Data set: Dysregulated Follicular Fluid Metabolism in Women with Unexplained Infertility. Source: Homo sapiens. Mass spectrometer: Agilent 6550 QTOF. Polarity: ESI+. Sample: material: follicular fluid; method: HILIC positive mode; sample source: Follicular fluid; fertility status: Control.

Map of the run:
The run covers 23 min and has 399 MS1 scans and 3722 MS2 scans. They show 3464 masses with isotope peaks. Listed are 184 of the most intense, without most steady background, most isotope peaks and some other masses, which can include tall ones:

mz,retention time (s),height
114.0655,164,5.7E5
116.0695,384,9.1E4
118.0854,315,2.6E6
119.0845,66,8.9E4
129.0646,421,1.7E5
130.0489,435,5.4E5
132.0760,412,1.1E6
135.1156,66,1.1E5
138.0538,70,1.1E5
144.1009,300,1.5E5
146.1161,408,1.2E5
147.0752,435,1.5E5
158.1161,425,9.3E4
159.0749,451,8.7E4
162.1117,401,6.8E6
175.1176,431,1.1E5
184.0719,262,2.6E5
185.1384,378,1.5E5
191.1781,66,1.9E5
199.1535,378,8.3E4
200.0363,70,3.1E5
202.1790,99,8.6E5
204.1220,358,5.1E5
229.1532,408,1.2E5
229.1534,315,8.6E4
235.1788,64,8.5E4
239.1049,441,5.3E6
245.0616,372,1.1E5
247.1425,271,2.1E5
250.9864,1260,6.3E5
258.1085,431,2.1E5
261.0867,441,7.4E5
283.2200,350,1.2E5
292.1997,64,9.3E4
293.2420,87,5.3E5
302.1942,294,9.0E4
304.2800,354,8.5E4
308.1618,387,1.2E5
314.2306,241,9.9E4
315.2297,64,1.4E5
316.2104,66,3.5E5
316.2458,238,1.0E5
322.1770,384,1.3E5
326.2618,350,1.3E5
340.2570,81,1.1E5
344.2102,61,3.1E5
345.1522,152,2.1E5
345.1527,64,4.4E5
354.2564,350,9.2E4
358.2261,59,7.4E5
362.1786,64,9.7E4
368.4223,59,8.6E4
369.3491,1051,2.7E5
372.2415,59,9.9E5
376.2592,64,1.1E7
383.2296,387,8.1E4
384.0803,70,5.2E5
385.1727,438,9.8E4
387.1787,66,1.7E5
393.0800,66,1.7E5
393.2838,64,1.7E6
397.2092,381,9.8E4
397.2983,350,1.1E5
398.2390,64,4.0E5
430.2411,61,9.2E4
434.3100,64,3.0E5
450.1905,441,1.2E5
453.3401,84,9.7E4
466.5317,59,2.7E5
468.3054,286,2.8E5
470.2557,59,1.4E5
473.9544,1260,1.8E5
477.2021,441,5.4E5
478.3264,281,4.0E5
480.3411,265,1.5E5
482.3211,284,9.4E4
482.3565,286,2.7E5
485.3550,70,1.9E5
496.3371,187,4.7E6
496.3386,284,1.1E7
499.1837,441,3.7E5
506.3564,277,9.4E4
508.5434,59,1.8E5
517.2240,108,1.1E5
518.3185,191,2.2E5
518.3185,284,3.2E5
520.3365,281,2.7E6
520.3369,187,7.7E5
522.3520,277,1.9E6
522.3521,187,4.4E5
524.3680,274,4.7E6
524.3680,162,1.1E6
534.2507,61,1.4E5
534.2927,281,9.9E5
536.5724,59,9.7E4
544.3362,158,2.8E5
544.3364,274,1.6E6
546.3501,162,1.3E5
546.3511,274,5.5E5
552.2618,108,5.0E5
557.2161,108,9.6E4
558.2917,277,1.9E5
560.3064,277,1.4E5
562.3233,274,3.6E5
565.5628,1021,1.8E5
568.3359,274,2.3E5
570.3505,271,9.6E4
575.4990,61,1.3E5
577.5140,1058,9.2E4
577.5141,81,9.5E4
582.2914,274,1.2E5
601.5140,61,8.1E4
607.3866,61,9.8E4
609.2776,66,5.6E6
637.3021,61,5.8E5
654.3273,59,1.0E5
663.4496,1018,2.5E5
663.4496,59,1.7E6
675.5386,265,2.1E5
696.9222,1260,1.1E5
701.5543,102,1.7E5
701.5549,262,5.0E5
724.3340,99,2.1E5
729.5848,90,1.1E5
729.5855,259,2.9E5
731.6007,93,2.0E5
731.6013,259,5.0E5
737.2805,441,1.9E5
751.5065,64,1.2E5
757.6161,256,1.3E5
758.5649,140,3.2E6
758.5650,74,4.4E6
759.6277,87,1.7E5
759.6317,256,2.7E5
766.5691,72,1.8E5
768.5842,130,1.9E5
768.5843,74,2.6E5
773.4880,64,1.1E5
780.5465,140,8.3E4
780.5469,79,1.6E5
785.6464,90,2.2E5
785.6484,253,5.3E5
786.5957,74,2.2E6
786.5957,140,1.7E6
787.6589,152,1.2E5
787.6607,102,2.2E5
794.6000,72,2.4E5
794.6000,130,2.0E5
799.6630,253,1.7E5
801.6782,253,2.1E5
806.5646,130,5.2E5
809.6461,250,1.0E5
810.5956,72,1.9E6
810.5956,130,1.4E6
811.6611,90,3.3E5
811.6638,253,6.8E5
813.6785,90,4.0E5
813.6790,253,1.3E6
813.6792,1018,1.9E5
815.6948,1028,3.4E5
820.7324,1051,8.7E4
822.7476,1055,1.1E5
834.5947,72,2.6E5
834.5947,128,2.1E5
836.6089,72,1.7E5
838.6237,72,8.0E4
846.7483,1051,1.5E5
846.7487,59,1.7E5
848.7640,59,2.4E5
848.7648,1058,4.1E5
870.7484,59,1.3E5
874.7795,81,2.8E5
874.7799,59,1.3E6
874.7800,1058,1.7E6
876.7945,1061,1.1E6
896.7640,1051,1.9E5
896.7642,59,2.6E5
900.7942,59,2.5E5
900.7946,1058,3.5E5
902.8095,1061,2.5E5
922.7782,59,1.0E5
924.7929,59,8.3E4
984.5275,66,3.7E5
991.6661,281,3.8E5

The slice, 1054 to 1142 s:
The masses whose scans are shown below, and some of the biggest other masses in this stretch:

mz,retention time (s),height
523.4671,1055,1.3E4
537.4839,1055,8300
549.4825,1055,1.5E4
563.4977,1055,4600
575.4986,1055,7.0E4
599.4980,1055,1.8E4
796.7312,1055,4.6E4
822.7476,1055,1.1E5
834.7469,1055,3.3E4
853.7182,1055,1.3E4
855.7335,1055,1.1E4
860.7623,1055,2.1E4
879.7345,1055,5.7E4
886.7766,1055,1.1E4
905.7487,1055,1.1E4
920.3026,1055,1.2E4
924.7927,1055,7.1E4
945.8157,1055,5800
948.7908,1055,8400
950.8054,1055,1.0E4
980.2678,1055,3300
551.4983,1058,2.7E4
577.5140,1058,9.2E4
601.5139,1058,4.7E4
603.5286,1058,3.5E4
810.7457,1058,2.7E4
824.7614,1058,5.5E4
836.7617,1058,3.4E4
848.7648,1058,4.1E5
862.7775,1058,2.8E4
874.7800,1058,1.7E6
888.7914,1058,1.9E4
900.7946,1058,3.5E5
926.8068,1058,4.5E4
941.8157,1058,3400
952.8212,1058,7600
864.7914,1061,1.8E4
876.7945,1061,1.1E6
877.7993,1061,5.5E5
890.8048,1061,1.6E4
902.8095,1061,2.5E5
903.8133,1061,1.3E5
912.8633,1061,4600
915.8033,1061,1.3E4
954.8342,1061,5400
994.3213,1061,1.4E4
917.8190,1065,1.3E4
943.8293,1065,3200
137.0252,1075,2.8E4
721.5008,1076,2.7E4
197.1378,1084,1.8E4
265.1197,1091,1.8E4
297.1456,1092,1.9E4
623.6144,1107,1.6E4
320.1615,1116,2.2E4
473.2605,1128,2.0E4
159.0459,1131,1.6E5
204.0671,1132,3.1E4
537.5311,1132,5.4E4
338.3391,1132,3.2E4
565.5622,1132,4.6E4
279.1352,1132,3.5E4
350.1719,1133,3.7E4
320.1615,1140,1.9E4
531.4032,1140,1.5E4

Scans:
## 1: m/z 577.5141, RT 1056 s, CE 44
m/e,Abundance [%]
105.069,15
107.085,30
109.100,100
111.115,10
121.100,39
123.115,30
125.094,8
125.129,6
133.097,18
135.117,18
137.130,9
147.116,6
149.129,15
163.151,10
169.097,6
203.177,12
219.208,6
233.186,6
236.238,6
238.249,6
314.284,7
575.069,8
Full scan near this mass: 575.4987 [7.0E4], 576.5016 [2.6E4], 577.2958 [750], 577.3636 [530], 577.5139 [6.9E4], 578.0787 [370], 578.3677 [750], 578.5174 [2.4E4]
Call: Tentative composition C37H69O4+. (p = 0.59).
Peak formulas, by exact mass:
105.069: C8H9+
107.085: C8H11+
109.100: C8H13+
111.115: C8H15+
121.100: C9H13+
125.094: C8H13O+
135.117: C10H15+
137.130: C10H17+
147.116: C11H15+
203.177: C15H23+

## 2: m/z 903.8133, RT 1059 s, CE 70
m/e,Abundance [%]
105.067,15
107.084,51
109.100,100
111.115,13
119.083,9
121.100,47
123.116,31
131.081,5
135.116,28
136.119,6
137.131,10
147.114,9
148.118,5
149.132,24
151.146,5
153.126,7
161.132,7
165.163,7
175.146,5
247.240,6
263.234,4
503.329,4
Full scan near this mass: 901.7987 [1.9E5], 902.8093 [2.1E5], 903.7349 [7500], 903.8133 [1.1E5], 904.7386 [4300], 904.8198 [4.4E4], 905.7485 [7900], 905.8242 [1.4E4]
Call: Tentative composition C57H108NO6+.

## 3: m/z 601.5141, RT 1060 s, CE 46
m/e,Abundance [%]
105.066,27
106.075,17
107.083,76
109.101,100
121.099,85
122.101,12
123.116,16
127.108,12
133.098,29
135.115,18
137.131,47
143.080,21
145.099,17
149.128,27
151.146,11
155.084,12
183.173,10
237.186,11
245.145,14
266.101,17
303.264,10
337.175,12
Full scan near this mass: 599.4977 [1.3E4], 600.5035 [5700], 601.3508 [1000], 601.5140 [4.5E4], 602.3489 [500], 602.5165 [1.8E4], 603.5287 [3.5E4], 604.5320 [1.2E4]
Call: Tentative composition C39H69O4+. (p = 0.59).
Peak formulas, by exact mass:
109.101: C8H13+
121.099: C9H13+
123.116: C9H15+
135.115: C10H15+
137.131: C10H17+
145.099: C11H13+
155.084: C12H11+
183.173: C12H23O+

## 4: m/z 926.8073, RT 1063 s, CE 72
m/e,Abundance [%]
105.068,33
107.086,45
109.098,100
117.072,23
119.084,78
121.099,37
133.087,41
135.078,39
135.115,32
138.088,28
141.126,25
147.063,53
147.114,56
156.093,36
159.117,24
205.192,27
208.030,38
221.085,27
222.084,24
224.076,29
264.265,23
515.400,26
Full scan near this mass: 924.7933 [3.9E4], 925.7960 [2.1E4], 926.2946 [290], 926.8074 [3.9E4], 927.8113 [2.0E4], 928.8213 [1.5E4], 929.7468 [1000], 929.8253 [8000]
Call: Low-mass fragments fit 141.126 C9H17O+, 119.084 C9H11+. Formula: undetermined. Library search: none.

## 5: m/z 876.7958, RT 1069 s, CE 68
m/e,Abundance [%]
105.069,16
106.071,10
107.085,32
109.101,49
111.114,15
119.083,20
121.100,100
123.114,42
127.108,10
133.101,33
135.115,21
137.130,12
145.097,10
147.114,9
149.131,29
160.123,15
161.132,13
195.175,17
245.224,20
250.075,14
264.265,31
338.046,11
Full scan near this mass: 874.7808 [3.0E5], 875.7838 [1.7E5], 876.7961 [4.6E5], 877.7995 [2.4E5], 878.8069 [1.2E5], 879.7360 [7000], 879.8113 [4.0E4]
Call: Tentative composition C55H106NO6+. (p = 0.81).
Peak formulas, by exact mass:
105.069: C8H9+
107.085: C8H11+
109.101: C8H13+
121.100: C9H13+
133.101: C10H13+
135.115: C10H15+
149.131: C11H17+
160.123: C12H16+•
161.132: C12H17+
245.224: C18H29+
264.265: C18H34N+

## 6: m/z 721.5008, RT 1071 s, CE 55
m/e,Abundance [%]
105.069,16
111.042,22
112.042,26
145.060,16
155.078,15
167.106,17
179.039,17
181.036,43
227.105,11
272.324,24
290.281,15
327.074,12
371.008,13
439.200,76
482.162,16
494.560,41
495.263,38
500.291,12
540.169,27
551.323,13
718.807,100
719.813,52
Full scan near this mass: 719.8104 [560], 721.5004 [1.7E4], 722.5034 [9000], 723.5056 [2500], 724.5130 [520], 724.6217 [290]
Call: Low-mass fragments fit 145.060 C5H9N2O3+, 105.069 C8H9+. Formula: undetermined. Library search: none.

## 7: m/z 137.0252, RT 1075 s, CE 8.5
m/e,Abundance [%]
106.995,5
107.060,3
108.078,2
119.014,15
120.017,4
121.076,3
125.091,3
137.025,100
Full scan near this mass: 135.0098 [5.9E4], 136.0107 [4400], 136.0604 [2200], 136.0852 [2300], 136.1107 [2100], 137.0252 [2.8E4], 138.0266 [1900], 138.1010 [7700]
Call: Tentative composition C4H9O3S+. A better scan would help confirm this.

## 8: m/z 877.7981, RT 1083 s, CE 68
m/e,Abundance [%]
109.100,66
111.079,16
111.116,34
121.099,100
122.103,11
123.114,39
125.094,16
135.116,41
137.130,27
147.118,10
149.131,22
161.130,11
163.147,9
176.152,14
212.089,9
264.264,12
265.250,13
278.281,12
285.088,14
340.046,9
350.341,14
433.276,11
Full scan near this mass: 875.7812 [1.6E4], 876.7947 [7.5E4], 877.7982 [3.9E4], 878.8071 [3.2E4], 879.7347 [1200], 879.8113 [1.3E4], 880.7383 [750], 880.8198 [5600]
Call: Tentative composition C55H106NO6+.

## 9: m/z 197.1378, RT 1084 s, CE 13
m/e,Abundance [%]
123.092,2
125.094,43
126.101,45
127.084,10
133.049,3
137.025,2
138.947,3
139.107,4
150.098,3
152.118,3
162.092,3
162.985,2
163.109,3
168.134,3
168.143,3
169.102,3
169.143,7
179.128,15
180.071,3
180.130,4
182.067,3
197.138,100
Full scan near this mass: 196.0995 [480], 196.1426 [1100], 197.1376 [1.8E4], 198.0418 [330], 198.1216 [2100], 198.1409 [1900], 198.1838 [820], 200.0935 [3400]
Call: Mass differences fit H2O to 179.128, CO to 169.143. Low-mass fragments fit 126.101 C6H12N3+. Formula candidates: C9H17N4O+, score 0.41. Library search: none.

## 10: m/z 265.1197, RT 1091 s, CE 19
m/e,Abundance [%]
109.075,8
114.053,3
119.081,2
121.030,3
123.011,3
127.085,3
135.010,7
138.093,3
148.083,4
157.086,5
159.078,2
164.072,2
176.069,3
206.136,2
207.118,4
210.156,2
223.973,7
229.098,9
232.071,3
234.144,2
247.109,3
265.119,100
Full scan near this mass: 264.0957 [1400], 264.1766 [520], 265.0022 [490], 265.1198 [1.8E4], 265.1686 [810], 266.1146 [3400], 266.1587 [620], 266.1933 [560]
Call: Mass differences fit H2O to 247.109, 2 H2O to 229.098. Formula: undetermined. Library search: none.

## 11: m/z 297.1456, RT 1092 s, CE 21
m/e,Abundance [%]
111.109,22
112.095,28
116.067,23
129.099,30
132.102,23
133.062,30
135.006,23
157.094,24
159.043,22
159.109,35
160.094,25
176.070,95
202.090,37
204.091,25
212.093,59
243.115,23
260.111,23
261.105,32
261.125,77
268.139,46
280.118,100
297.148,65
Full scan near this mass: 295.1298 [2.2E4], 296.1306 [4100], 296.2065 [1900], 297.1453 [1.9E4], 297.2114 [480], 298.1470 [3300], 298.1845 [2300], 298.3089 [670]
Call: Mass differences fit NH3 to 280.118, 2 H2O to 261.125, 3 H2O to 243.115. Formula: undetermined. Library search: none.

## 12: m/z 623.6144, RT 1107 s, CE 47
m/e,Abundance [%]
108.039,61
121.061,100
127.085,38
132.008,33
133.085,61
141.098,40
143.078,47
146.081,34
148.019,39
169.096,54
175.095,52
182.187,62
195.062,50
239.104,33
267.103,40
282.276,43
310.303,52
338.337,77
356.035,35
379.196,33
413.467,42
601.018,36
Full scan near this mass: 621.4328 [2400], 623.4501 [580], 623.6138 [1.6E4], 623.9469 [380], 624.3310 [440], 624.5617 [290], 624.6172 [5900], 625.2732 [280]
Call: Low-mass fragments fit 169.096 C8H13N2O2+, 133.085 C6H13O3+. Formula: undetermined. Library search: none.

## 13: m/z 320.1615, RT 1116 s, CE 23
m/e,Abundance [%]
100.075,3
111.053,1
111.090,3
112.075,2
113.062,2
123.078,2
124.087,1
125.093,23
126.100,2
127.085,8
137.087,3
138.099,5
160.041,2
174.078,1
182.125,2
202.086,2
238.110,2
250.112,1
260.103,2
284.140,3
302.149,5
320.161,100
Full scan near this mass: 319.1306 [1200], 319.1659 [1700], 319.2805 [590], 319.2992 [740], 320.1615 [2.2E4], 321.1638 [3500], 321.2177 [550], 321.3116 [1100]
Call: Mass differences fit 2 H2O to 284.140. Low-mass fragments fit 127.085 C6H11N2O+, 100.075 C5H10NO+. Formula candidates: C13H26N3O4S+, score 0.09. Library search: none.

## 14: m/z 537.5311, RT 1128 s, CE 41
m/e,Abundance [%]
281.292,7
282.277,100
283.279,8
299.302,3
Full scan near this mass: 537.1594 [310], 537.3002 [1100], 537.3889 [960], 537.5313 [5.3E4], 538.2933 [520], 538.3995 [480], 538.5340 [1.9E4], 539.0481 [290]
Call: Tentatively N-[2-(hexadecanoylamino)ethyl]hexadecanamide, CCCCCCCCCCCCCCCC(=O)NCCNC(=O)CCCCCCCCCCCCCCC or a related isomer (C34H68N2O2, [M+H]+). (p = 0.68). Class: Fatty Acyls.
Peak formulas, by exact mass:
282.277: C18H36NO+

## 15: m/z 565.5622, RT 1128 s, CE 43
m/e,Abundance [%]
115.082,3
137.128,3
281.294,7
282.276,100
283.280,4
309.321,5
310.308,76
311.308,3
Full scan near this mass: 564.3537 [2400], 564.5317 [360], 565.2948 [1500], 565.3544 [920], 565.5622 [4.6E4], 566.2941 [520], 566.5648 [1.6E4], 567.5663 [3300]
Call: Likely N-[2-(hexadecanoylamino)ethyl]octadecanamide, CCCCCCCCCCCCCCCCCC(=O)NCCNC(=O)CCCCCCCCCCCCCCC or a close isomer (C36H72N2O2, [M+H]+). (p = 0.72).
Peak formulas, by exact mass:
281.294: C18H37N2+
282.276: C18H36NO+
310.308: C20H40NO+

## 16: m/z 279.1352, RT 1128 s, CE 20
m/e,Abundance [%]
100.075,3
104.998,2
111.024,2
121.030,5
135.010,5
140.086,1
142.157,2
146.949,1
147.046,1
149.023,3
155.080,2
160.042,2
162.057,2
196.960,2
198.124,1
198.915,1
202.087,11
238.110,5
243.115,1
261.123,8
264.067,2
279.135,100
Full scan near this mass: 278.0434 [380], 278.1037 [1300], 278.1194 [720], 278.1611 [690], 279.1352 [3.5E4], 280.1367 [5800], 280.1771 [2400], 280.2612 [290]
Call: Tentative composition C11H23N2O4S+.

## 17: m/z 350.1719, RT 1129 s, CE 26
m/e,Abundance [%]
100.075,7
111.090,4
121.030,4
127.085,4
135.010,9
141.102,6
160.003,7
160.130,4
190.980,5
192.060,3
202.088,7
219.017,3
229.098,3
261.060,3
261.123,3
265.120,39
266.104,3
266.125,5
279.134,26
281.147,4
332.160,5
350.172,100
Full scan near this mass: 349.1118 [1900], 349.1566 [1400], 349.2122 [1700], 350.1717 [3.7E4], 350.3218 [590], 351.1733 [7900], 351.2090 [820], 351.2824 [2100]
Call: Mass differences fit H2O to 332.160. Low-mass fragments fit 100.075 C5H10NO+. Formula: undetermined. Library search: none.

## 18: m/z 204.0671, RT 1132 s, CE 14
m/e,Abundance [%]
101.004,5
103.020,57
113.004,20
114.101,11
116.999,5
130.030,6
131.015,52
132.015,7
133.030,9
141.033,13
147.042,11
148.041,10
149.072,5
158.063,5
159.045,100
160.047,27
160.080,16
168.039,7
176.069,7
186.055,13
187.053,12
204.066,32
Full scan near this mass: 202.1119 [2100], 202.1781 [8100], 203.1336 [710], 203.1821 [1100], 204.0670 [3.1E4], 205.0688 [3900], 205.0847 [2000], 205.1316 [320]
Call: Mass differences fit CH3NO to 159.045, C3H9NO2 to 113.004. Formula: undetermined. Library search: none.

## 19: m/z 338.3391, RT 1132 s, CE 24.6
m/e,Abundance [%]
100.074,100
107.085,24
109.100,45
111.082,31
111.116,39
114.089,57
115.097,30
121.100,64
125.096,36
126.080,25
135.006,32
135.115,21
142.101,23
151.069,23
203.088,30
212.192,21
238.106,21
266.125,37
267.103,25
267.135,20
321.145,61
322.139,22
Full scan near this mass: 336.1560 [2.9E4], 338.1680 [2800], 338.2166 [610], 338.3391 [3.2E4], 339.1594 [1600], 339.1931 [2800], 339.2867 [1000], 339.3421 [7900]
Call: Tentative composition C22H44NO+. Much of the strong signal is not assigned to this ion.

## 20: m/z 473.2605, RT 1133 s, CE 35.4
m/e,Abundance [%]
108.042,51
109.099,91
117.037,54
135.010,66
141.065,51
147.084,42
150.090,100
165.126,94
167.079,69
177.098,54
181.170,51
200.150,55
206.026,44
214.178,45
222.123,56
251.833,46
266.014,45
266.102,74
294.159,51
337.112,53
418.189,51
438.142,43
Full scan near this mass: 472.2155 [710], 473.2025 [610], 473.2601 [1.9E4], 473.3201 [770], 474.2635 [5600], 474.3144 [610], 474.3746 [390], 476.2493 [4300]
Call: Low-mass fragments fit 165.126 C11H17O+, 150.090 C9H12NO+, 141.065 C6H9N2O2+. Formula: undetermined. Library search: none.

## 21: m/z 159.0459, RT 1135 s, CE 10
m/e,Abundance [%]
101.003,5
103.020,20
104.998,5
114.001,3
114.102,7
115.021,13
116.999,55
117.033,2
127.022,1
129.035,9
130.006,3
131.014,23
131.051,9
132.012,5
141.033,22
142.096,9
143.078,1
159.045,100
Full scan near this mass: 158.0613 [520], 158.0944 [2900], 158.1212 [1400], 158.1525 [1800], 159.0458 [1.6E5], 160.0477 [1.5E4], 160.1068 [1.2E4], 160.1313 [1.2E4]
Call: Mass differences fit CO to 131.051, C2H4 to 131.014, CH2O to 129.035, C3H6 to 116.999. Formula: undetermined. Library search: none.

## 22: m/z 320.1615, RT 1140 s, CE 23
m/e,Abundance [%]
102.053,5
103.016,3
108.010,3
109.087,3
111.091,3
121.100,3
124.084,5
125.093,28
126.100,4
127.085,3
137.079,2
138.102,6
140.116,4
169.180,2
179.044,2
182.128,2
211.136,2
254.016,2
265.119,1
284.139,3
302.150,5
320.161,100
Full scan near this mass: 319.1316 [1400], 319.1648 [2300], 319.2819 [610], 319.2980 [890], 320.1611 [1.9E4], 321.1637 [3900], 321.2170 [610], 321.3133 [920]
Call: Low-mass fragments fit 138.102 C7H12N3+, 121.100 C9H13+, 111.091 C6H11N2+. Formula: undetermined. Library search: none.

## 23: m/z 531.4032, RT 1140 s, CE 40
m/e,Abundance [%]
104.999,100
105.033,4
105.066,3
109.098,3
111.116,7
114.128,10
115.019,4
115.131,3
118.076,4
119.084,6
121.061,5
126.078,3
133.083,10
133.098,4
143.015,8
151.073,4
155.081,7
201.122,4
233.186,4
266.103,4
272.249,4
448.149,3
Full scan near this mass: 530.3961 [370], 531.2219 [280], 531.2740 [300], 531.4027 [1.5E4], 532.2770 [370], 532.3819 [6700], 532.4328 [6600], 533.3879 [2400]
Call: Tentative composition C30H59O5S+. This spectrum alone may not be enough to confirm it. (p = 0.72).
Peak formulas, by exact mass:
104.999: C3H5O2S+
105.033: C7H5O+
111.116: C8H15+
119.084: C9H11+
143.015: C6H7O2S+
Structure candidates for C30H58O5S [M+H]+, most likely first:
Didodecyl 3,3'-sulphinylbispropionate, CCCCCCCCCCCCOC(=O)CC[S+]([O-])CCC(=O)OCCCCCCCCCCCC (9%)
CCCCCCCCCCCCOC(=O)CCSCC(O)C(=O)OCCCCCCCCCCCC (7%)
CCCCCCCCCCCCOC(=O)CCSCCC(=O)OCCCCCCCCCCCCO (in silico) (4%)
other (80%)

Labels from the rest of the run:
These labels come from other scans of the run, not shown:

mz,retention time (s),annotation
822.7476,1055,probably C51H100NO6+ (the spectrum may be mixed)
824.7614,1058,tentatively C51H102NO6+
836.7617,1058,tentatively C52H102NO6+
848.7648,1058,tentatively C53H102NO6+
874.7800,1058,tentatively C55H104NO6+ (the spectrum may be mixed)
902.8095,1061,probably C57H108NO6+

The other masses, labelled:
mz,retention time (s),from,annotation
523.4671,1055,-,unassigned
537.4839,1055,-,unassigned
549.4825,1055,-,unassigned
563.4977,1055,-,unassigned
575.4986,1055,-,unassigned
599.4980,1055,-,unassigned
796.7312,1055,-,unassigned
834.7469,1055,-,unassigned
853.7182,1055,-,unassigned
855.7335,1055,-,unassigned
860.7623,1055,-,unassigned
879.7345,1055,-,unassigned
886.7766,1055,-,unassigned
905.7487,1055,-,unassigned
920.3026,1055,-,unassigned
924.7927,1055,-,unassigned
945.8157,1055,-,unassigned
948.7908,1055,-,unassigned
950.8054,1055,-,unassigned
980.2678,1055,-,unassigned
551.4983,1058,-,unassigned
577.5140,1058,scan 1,tentatively C37H69O4+
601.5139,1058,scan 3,tentatively C39H69O4+
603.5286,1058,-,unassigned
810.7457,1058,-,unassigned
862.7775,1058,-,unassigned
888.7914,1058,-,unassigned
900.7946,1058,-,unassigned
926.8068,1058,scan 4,unassigned
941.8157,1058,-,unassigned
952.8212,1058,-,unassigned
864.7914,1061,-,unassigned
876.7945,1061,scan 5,tentatively C55H106NO6+
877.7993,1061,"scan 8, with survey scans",probably an isotope peak of 876.7945
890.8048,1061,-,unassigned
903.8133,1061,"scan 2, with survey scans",probably an isotope peak of 902.8095
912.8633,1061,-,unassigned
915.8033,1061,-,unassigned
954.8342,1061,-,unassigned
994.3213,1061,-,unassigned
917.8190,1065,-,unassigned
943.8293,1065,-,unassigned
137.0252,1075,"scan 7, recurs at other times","tentatively C4H9O3S+ (perhaps background, or a peak's tail)"
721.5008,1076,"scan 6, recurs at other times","unassigned (perhaps background, or a peak's tail)"
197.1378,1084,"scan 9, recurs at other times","unassigned (perhaps background, or a peak's tail)"
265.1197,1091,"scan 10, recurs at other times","unassigned (perhaps background, or a peak's tail)"
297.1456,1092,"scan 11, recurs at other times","unassigned (perhaps background, or a peak's tail)"
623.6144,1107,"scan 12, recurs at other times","unassigned (perhaps background, or a peak's tail)"
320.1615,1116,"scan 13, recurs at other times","unassigned (perhaps background, or a peak's tail)"
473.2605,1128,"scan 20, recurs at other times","unassigned (perhaps background, or a peak's tail)"
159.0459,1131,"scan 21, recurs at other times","unassigned (perhaps background, or a peak's tail)"
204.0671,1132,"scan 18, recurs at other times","unassigned (perhaps background, or a peak's tail)"
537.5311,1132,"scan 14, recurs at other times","tentatively N-[2-(hexadecanoylamino)ethyl]hexadecanamide or an isomer, C34H68N2O2 [M+H]+, usually a lab contaminant (perhaps background, or a peak's tail)"
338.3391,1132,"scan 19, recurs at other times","tentatively C22H44NO+ (the spectrum may be mixed) (perhaps background, or a peak's tail)"
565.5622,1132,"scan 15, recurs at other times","likely N-[2-(hexadecanoylamino)ethyl]octadecanamide or an isomer, C36H72N2O2 [M+H]+, usually a lab contaminant (perhaps background, or a peak's tail)"
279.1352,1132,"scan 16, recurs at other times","tentatively C11H23N2O4S+ (perhaps background, or a peak's tail)"
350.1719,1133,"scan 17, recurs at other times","unassigned (perhaps background, or a peak's tail)"
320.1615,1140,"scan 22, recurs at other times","unassigned (perhaps background, or a peak's tail)"
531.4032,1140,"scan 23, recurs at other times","tentatively C30H59O5S+ (perhaps background, or a peak's tail)"